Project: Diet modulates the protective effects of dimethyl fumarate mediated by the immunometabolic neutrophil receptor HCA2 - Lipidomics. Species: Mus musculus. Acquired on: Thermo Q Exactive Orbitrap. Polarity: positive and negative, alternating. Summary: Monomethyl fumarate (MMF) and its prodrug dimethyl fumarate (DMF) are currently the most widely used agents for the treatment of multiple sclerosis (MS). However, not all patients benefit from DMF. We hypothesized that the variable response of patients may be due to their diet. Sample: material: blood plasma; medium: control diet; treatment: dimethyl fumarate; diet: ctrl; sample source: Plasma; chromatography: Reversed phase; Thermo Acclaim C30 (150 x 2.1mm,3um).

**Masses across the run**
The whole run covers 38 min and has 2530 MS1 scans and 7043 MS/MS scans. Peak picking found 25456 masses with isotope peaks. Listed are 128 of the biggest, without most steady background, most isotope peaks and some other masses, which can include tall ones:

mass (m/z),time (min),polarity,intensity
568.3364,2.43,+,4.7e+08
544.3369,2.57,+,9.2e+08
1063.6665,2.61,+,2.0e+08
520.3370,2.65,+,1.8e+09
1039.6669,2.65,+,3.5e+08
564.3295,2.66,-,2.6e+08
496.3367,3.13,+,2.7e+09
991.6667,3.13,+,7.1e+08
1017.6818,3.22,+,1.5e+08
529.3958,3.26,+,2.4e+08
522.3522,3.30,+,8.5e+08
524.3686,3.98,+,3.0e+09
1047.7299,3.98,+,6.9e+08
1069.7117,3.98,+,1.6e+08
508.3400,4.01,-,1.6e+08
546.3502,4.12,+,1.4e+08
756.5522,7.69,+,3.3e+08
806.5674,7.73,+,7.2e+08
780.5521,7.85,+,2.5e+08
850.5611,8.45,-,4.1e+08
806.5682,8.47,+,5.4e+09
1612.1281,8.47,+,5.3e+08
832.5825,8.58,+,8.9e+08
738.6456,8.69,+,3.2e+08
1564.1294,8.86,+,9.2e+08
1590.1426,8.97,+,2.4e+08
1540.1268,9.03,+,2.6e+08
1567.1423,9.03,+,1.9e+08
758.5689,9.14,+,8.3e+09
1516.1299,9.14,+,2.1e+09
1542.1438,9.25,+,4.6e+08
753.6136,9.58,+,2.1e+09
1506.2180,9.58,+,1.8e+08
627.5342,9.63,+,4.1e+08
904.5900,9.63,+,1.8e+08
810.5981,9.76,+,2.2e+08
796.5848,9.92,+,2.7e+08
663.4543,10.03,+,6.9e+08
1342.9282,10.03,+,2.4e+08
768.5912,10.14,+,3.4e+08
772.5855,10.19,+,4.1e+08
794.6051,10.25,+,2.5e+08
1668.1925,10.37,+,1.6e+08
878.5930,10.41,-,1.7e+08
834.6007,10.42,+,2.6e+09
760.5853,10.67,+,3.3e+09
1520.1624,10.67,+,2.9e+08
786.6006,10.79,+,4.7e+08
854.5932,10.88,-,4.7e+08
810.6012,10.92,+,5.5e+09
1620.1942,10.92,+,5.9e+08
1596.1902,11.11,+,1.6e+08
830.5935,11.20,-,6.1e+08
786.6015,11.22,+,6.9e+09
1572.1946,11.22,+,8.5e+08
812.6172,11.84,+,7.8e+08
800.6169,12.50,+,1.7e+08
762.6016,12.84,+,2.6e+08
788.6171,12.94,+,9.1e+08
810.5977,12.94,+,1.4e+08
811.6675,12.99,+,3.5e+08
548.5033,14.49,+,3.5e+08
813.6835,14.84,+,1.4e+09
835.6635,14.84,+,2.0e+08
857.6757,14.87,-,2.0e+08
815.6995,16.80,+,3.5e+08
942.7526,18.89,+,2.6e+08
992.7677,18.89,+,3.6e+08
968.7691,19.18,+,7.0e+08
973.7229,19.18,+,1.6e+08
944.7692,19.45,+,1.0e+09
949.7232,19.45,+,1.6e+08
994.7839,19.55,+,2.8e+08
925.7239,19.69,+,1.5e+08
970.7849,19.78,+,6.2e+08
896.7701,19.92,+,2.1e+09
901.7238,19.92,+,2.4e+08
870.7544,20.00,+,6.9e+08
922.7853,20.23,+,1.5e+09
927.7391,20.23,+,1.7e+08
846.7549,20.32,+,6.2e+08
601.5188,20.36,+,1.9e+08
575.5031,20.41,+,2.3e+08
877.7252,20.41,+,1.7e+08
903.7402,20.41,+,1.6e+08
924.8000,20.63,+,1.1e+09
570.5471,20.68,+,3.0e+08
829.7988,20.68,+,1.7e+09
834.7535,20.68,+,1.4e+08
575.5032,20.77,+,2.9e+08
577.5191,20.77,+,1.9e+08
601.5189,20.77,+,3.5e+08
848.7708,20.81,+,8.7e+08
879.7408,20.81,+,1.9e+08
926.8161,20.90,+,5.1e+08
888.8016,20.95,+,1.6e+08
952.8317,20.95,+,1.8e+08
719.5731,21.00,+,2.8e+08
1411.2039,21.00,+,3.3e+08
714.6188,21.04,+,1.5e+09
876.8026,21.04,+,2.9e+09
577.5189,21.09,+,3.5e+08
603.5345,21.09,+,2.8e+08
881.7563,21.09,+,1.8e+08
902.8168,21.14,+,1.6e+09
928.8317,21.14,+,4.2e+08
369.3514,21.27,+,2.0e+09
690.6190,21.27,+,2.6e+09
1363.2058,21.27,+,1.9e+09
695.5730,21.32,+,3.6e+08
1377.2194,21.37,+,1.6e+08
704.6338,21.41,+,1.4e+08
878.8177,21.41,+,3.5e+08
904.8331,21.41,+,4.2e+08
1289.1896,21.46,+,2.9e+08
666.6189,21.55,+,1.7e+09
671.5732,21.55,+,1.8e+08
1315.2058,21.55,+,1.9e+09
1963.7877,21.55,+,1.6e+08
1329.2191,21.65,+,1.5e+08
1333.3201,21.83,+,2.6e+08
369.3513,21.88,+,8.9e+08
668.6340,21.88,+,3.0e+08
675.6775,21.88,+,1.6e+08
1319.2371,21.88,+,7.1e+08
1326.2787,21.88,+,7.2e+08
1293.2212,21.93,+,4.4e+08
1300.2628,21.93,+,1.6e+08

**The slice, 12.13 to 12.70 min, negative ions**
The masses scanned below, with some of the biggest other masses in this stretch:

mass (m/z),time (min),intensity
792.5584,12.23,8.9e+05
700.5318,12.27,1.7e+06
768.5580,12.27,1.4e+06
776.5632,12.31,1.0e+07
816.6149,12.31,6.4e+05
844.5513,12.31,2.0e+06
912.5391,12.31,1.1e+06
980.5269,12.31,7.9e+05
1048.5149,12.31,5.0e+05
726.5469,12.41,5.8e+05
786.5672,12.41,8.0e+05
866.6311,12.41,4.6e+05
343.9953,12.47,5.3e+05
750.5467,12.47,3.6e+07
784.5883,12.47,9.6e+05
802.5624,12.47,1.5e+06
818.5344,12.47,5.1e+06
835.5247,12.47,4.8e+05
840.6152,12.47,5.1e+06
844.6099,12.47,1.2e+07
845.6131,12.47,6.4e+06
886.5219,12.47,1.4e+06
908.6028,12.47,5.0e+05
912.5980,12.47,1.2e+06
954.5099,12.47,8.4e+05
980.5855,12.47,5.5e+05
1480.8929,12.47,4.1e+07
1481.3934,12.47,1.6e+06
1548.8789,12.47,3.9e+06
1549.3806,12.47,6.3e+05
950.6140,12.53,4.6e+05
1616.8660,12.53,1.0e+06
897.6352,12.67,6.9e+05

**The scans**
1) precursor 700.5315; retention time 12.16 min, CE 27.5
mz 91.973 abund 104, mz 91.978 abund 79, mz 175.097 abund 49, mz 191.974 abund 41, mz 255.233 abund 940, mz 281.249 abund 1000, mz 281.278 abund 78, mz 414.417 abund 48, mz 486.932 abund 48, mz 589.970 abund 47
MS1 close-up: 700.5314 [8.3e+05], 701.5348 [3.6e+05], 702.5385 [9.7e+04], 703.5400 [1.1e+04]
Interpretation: Likely formula C39H76NO7P ([M-H]-, ion C39H75NO7P-). Estimated probability 0.95. Class: Glycerophospholipids.
Fragment ions:
- m/z 281.249 C18H33O2-
- m/z 255.233 C16H31O2-

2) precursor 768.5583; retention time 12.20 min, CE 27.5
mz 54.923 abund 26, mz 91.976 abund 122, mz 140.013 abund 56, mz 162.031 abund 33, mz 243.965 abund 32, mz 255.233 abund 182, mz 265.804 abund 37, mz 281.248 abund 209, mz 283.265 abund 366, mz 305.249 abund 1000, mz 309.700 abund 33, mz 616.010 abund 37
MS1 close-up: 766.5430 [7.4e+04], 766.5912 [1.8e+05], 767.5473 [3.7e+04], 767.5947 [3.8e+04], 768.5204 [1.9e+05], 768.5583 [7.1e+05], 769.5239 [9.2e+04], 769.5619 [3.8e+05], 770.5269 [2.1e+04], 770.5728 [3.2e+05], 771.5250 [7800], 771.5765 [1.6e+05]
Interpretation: phosphatidylethanolamine; PE 18:0_20:3; C43H80NO8P; [M-H]-.
Fragment ions:
- m/z 305.249 C20H33O2-
- m/z 283.265 C18H35O2-
- m/z 281.248 C18H33O2-
- m/z 255.233 C16H31O2-
- m/z 140.013 C2H7NO4P-

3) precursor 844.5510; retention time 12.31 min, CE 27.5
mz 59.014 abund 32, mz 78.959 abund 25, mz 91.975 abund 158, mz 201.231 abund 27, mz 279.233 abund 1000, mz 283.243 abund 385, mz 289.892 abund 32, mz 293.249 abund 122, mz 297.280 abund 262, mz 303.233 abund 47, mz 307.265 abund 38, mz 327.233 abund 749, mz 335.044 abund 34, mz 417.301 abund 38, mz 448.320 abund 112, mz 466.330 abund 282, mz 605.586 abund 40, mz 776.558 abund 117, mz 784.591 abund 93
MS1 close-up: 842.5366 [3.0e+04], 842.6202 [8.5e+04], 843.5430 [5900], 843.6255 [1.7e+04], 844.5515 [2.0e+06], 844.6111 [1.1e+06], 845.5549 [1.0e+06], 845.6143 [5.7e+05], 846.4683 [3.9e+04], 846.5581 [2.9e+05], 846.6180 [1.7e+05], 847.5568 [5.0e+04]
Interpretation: Best ion formula, uncertain: C46H80NNaO9P-. This ion alone may not settle the call. Estimated probability 0.52.
Fragment ions:
- m/z 297.280 C19H37O2-

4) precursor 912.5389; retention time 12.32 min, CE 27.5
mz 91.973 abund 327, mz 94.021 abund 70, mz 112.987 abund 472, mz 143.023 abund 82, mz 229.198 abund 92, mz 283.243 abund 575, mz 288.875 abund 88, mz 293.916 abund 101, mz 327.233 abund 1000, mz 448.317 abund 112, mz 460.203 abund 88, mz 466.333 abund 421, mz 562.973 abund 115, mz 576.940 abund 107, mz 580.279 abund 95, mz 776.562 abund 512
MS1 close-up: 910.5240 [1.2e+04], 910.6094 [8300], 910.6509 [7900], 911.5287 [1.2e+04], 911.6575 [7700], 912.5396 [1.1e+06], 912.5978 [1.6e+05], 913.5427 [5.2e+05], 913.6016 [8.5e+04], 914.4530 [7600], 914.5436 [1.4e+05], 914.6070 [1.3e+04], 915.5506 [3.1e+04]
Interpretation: Probably PC 42:11;O, C50H78NO9P, as [M+HCOO]-. Estimated probability 0.86.
Fragment ions:
- m/z 283.243 C21H31-
- m/z 229.198 C17H25-

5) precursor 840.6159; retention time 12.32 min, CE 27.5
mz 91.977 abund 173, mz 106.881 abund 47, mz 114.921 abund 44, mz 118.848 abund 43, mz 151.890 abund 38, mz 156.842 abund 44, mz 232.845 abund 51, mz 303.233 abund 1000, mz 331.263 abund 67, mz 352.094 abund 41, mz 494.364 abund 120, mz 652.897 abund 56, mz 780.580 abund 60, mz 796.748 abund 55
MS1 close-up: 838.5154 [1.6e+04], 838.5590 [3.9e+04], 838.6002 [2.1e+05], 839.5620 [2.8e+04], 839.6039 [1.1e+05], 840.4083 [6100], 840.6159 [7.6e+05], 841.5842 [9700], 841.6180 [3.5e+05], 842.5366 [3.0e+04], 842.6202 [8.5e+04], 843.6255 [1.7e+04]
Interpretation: Likely formula C46H86NO7P ([M+HCOO]-, ion C47H87NO9P-). Estimated probability 0.92. Class: Glycerophospholipids. A better scan would help confirm this.
Fragment ions:
- m/z 494.364 C25H53NO6P-
- m/z 331.263 C22H35O2-
- m/z 303.233 C20H31O2-

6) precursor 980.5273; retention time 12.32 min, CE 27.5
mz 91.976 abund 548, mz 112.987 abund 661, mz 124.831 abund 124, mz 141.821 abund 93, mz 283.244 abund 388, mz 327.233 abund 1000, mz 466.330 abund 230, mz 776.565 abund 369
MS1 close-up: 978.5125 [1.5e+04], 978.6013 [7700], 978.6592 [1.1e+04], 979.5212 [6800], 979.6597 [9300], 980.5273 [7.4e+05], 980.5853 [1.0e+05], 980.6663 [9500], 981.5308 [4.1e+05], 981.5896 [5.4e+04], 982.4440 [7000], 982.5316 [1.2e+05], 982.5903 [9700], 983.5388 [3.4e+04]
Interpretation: Comes out with scan 4, and the two masses fit one molecule, C50H78NO9P, as [M+HCOO]- there and [M+HCOO+HCOONa]- here. So this ion is probably C52H80NNaO13P-.
Fragment ions:
- m/z 283.244 C21H31-
- m/z 112.987 C2H2NaO4-

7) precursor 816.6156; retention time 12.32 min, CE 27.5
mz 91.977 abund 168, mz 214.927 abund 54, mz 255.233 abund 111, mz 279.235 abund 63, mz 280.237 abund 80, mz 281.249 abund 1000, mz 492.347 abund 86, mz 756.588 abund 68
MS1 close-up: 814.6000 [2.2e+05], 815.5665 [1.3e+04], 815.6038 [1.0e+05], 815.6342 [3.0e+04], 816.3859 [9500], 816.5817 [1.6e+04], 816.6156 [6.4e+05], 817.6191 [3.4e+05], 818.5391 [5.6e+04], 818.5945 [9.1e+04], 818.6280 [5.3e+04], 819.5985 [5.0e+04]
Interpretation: Likely formula C44H86NO7P ([M+HCOO]-, ion C45H87NO9P-). Estimated probability 0.91. Class: Glycerophospholipids. A better scan would help confirm this.
Fragment ions:
- m/z 756.588 C43H83NO7P-
- m/z 492.347 C25H51NO6P-
- m/z 281.249 C18H33O2-
- m/z 279.235 C18H31O2-
- m/z 255.233 C16H31O2-

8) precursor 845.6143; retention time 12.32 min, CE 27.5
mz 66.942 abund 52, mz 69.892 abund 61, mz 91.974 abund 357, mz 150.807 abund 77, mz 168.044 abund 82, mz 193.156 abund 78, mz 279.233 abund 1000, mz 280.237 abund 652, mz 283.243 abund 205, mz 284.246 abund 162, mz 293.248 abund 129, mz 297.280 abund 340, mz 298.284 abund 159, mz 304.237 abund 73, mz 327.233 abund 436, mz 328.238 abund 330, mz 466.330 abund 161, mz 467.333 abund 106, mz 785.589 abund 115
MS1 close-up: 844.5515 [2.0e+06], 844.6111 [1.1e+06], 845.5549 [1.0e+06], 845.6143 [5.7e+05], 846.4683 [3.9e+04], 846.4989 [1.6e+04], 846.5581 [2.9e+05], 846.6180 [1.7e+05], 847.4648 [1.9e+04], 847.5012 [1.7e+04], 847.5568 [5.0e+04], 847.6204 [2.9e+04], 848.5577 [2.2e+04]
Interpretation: Best ion formula, uncertain: C46H87NO10P-. The spectrum may be mixed.

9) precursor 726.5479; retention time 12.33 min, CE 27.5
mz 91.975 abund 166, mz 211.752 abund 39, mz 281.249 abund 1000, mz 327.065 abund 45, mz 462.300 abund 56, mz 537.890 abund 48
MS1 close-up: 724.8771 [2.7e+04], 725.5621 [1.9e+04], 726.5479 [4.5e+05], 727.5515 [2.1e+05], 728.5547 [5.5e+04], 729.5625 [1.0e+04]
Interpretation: Candidate ion formulas, none certain: C41H77NO7P-, score 0.26.

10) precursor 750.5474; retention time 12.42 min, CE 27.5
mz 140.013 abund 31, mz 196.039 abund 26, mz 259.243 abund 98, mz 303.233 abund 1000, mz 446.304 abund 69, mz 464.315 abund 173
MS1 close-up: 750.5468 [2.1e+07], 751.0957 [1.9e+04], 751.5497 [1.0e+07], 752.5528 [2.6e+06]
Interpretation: Likely formula C43H78NO7P ([M-H]-, ion C43H77NO7P-). Estimated probability 1.00. Class: Glycerophospholipids.
Fragment ions:
- m/z 464.315 C23H47NO6P-
- m/z 446.304 C23H45NO5P-
- m/z 303.233 C20H31O2-
- m/z 259.243 C19H31-

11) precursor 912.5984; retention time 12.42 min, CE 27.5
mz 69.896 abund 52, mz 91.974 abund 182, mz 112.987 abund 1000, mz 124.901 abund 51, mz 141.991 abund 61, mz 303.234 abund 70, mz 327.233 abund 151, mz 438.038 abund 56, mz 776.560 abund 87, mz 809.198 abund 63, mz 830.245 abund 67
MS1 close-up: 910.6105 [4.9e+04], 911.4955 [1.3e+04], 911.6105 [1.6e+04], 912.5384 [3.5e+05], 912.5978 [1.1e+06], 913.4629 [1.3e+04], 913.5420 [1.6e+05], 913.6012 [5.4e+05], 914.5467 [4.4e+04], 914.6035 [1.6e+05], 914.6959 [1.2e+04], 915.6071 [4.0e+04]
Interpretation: Composition C47H88NNaO12P-; not identified further. This ion alone may not settle the call. Estimated probability 0.95.
Fragment ions:
- m/z 112.987 C2H2NaO4-

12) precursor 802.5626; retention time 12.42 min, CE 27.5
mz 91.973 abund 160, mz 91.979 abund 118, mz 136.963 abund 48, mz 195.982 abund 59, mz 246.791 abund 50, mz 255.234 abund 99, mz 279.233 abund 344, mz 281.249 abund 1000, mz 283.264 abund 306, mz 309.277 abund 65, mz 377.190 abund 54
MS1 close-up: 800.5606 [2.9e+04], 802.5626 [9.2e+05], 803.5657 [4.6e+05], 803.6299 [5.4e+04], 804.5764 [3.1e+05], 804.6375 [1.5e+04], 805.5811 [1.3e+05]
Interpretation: Likely formula C42H80NO8P ([M+HCOO]-, ion C43H81NO10P-). Estimated probability 0.78. Class: Glycerophospholipids.
Fragment ions:
- m/z 283.264 C18H35O2-
- m/z 281.249 C18H33O2-
- m/z 279.233 C18H31O2-
- m/z 255.234 C16H31O2-

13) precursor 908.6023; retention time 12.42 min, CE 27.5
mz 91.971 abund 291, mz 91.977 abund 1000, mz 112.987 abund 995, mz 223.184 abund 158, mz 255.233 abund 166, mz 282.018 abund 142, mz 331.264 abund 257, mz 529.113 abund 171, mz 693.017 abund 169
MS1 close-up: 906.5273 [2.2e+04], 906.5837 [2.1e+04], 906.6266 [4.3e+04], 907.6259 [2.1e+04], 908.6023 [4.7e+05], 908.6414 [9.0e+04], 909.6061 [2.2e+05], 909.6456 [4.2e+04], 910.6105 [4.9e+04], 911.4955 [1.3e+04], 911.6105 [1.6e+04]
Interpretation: Elutes with scan 5, and the two masses fit one molecule, C46H86NO7P, as [M+HCOO]- there and [M+HCOO+HCOONa]- here. Going by this scan only: Best ion formula, uncertain: C50H87NO11P-. A better scan would help confirm this. Estimated probability 0.69.
Fragment ions:
- m/z 331.264 C22H35O2-
- m/z 282.018 C11H9NO6P-
- m/z 255.233 C16H31O2-
- m/z 112.987 C4HO4-

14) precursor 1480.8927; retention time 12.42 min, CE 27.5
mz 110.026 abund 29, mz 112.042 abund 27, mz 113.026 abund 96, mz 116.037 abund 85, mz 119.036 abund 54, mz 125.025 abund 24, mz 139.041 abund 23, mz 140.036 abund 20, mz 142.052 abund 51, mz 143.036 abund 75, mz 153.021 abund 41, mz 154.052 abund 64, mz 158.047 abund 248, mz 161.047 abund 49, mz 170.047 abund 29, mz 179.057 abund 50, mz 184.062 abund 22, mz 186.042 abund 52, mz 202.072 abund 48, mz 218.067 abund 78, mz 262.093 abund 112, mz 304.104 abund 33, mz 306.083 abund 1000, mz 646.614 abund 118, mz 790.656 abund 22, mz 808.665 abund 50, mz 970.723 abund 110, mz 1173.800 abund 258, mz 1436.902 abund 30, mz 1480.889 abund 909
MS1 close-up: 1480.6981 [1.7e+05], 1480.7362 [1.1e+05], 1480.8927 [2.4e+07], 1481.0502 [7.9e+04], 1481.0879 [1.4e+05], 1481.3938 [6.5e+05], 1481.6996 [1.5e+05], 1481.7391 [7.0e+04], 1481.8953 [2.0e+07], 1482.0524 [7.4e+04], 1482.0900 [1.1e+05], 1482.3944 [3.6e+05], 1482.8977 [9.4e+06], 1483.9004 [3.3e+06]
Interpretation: Best ion formula, uncertain: C73H130N3O27-. Estimated probability 0.83.
Fragment ions:
- m/z 1480.889 precursor
- m/z 306.083 C11H16NO9-
- m/z 262.093 C10H16NO7-
- m/z 218.067 C8H12NO6-
- m/z 202.072 C8H12NO5-
- m/z 186.042 C7H8NO5-
- m/z 179.057 C6H11O6-
- m/z 161.047 C6H9O5-
- m/z 158.047 C6H8NO4-
- m/z 154.052 C7H8NO3-
- m/z 153.021 C7H5O4-
- m/z 143.036 C6H7O4-
- m/z 142.052 C6H8NO3-
- m/z 119.036 C4H7O4-
- m/z 116.037 C4H6NO3-
- m/z 113.026 C5H5O3-

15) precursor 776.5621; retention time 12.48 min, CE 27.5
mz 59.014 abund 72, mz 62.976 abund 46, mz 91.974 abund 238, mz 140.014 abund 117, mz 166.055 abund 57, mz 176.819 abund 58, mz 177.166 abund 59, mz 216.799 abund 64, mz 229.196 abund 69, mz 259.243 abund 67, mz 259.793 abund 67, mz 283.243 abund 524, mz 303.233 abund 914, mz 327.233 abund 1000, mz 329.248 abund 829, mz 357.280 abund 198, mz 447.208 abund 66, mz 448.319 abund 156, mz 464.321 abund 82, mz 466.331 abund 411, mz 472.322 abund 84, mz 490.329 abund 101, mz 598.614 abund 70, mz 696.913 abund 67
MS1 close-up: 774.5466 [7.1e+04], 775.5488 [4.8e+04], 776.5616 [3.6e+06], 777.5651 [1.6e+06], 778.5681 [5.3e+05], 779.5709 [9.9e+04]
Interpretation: Probably PE O-40:6, C45H80NO7P, as [M-H]-. Estimated probability 0.90.
Fragment ions:
- m/z 490.329 C25H49NO6P-
- m/z 472.322 C25H47NO5P-
- m/z 466.331 C23H49NO6P-
- m/z 448.319 C23H47NO5P-
- m/z 357.280 C24H37O2-
- m/z 329.248 C22H33O2-
- m/z 303.233 C20H31O2-
- m/z 283.243 C21H31-
- m/z 259.243 C19H31-
- m/z 229.196 C17H25-
- m/z 177.166 C13H21-
- m/z 59.014 C2H3O2-

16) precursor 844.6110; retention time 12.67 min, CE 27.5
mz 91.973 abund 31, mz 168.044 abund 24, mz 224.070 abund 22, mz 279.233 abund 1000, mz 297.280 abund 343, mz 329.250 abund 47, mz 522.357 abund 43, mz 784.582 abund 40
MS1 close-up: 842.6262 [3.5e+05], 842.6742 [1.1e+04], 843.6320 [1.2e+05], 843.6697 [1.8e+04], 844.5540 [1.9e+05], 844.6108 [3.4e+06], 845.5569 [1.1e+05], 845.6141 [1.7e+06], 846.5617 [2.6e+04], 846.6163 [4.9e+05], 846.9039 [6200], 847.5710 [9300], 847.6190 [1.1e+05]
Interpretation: phosphatidylcholine; PC 18:2_19:0; C45H86NO8P; [M+HCOO]-. Chain lengths come from the fragments; sn-positions and double-bond positions are open.
Fragment ions:
- m/z 522.357 C26H53NO7P-
- m/z 329.250 C22H33O2-
- m/z 297.280 C19H37O2-
- m/z 279.233 C18H31O2-

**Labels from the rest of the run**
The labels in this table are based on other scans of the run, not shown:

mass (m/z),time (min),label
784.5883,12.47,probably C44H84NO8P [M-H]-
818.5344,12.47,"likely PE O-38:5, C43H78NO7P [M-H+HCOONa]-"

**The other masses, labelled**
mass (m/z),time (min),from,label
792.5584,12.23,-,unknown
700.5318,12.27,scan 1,probably C39H76NO7P [M-H]-
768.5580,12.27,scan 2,"PE 18:0_20:3, C43H80NO8P [M-H]-"
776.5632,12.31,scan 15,"likely PE O-40:6, C45H80NO7P [M-H]-"
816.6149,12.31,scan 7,probably C44H86NO7P [M+HCOO]-
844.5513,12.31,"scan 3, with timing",probably [M-H+HCOONa]- of the molecule that gives 776.5632 (likely PE O-40:6)
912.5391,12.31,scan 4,"likely PC 42:11;O, C50H78NO9P [M+HCOO]-"
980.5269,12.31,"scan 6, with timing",probably [M+HCOO+HCOONa]- of the molecule that gives 912.5391 (likely PC 42:11;O)
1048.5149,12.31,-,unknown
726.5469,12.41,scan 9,unknown
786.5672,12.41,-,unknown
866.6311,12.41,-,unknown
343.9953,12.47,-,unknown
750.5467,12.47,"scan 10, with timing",probably [M-H]- of the molecule that gives 818.5344 (likely PE O-38:5)
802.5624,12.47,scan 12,probably C42H80NO8P [M+HCOO]-
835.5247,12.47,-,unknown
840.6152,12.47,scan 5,probably C46H86NO7P [M+HCOO]-
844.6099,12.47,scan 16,"PC 18:2_19:0, C45H86NO8P [M+HCOO]-"
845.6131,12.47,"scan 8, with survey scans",probably an isotope peak of 844.6099
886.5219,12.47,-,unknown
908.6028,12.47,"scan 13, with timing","tentatively C50H87NO11P-, though it may just be [M+HCOO+HCOONa]- of the molecule that gives 840.6152 (C46H86NO7P)"
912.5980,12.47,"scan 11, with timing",probably [M+HCOO+HCOONa]- of the molecule that gives 844.6099 (PC 18:2_19:0)
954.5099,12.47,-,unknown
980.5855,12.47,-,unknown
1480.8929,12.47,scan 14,tentatively C73H130N3O27-
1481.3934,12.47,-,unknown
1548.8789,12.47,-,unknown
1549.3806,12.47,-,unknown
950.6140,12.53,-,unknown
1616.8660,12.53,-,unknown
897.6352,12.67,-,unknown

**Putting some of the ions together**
- At 12.31 min, 2 masses probably come from one molecule, likely PE O-40:6 (C45H80NO7P): 776.5632 [M-H]- and 844.5513 [M-H+HCOONa]-.
- At 12.31 min, 2 masses probably come from one molecule, likely PC 42:11;O (C50H78NO9P): 912.5391 [M+HCOO]- and 980.5269 [M+HCOO+HCOONa]-.
- At 12.47 min, 2 masses probably come from one molecule, PC 18:2_19:0 (C45H86NO8P): 844.6099 [M+HCOO]- and 912.5980 [M+HCOO+HCOONa]-.
- At 12.47 min, 2 masses probably come from one molecule, likely PE O-38:5 (C43H78NO7P): 818.5344 [M-H+HCOONa]- and 750.5467 [M-H]-.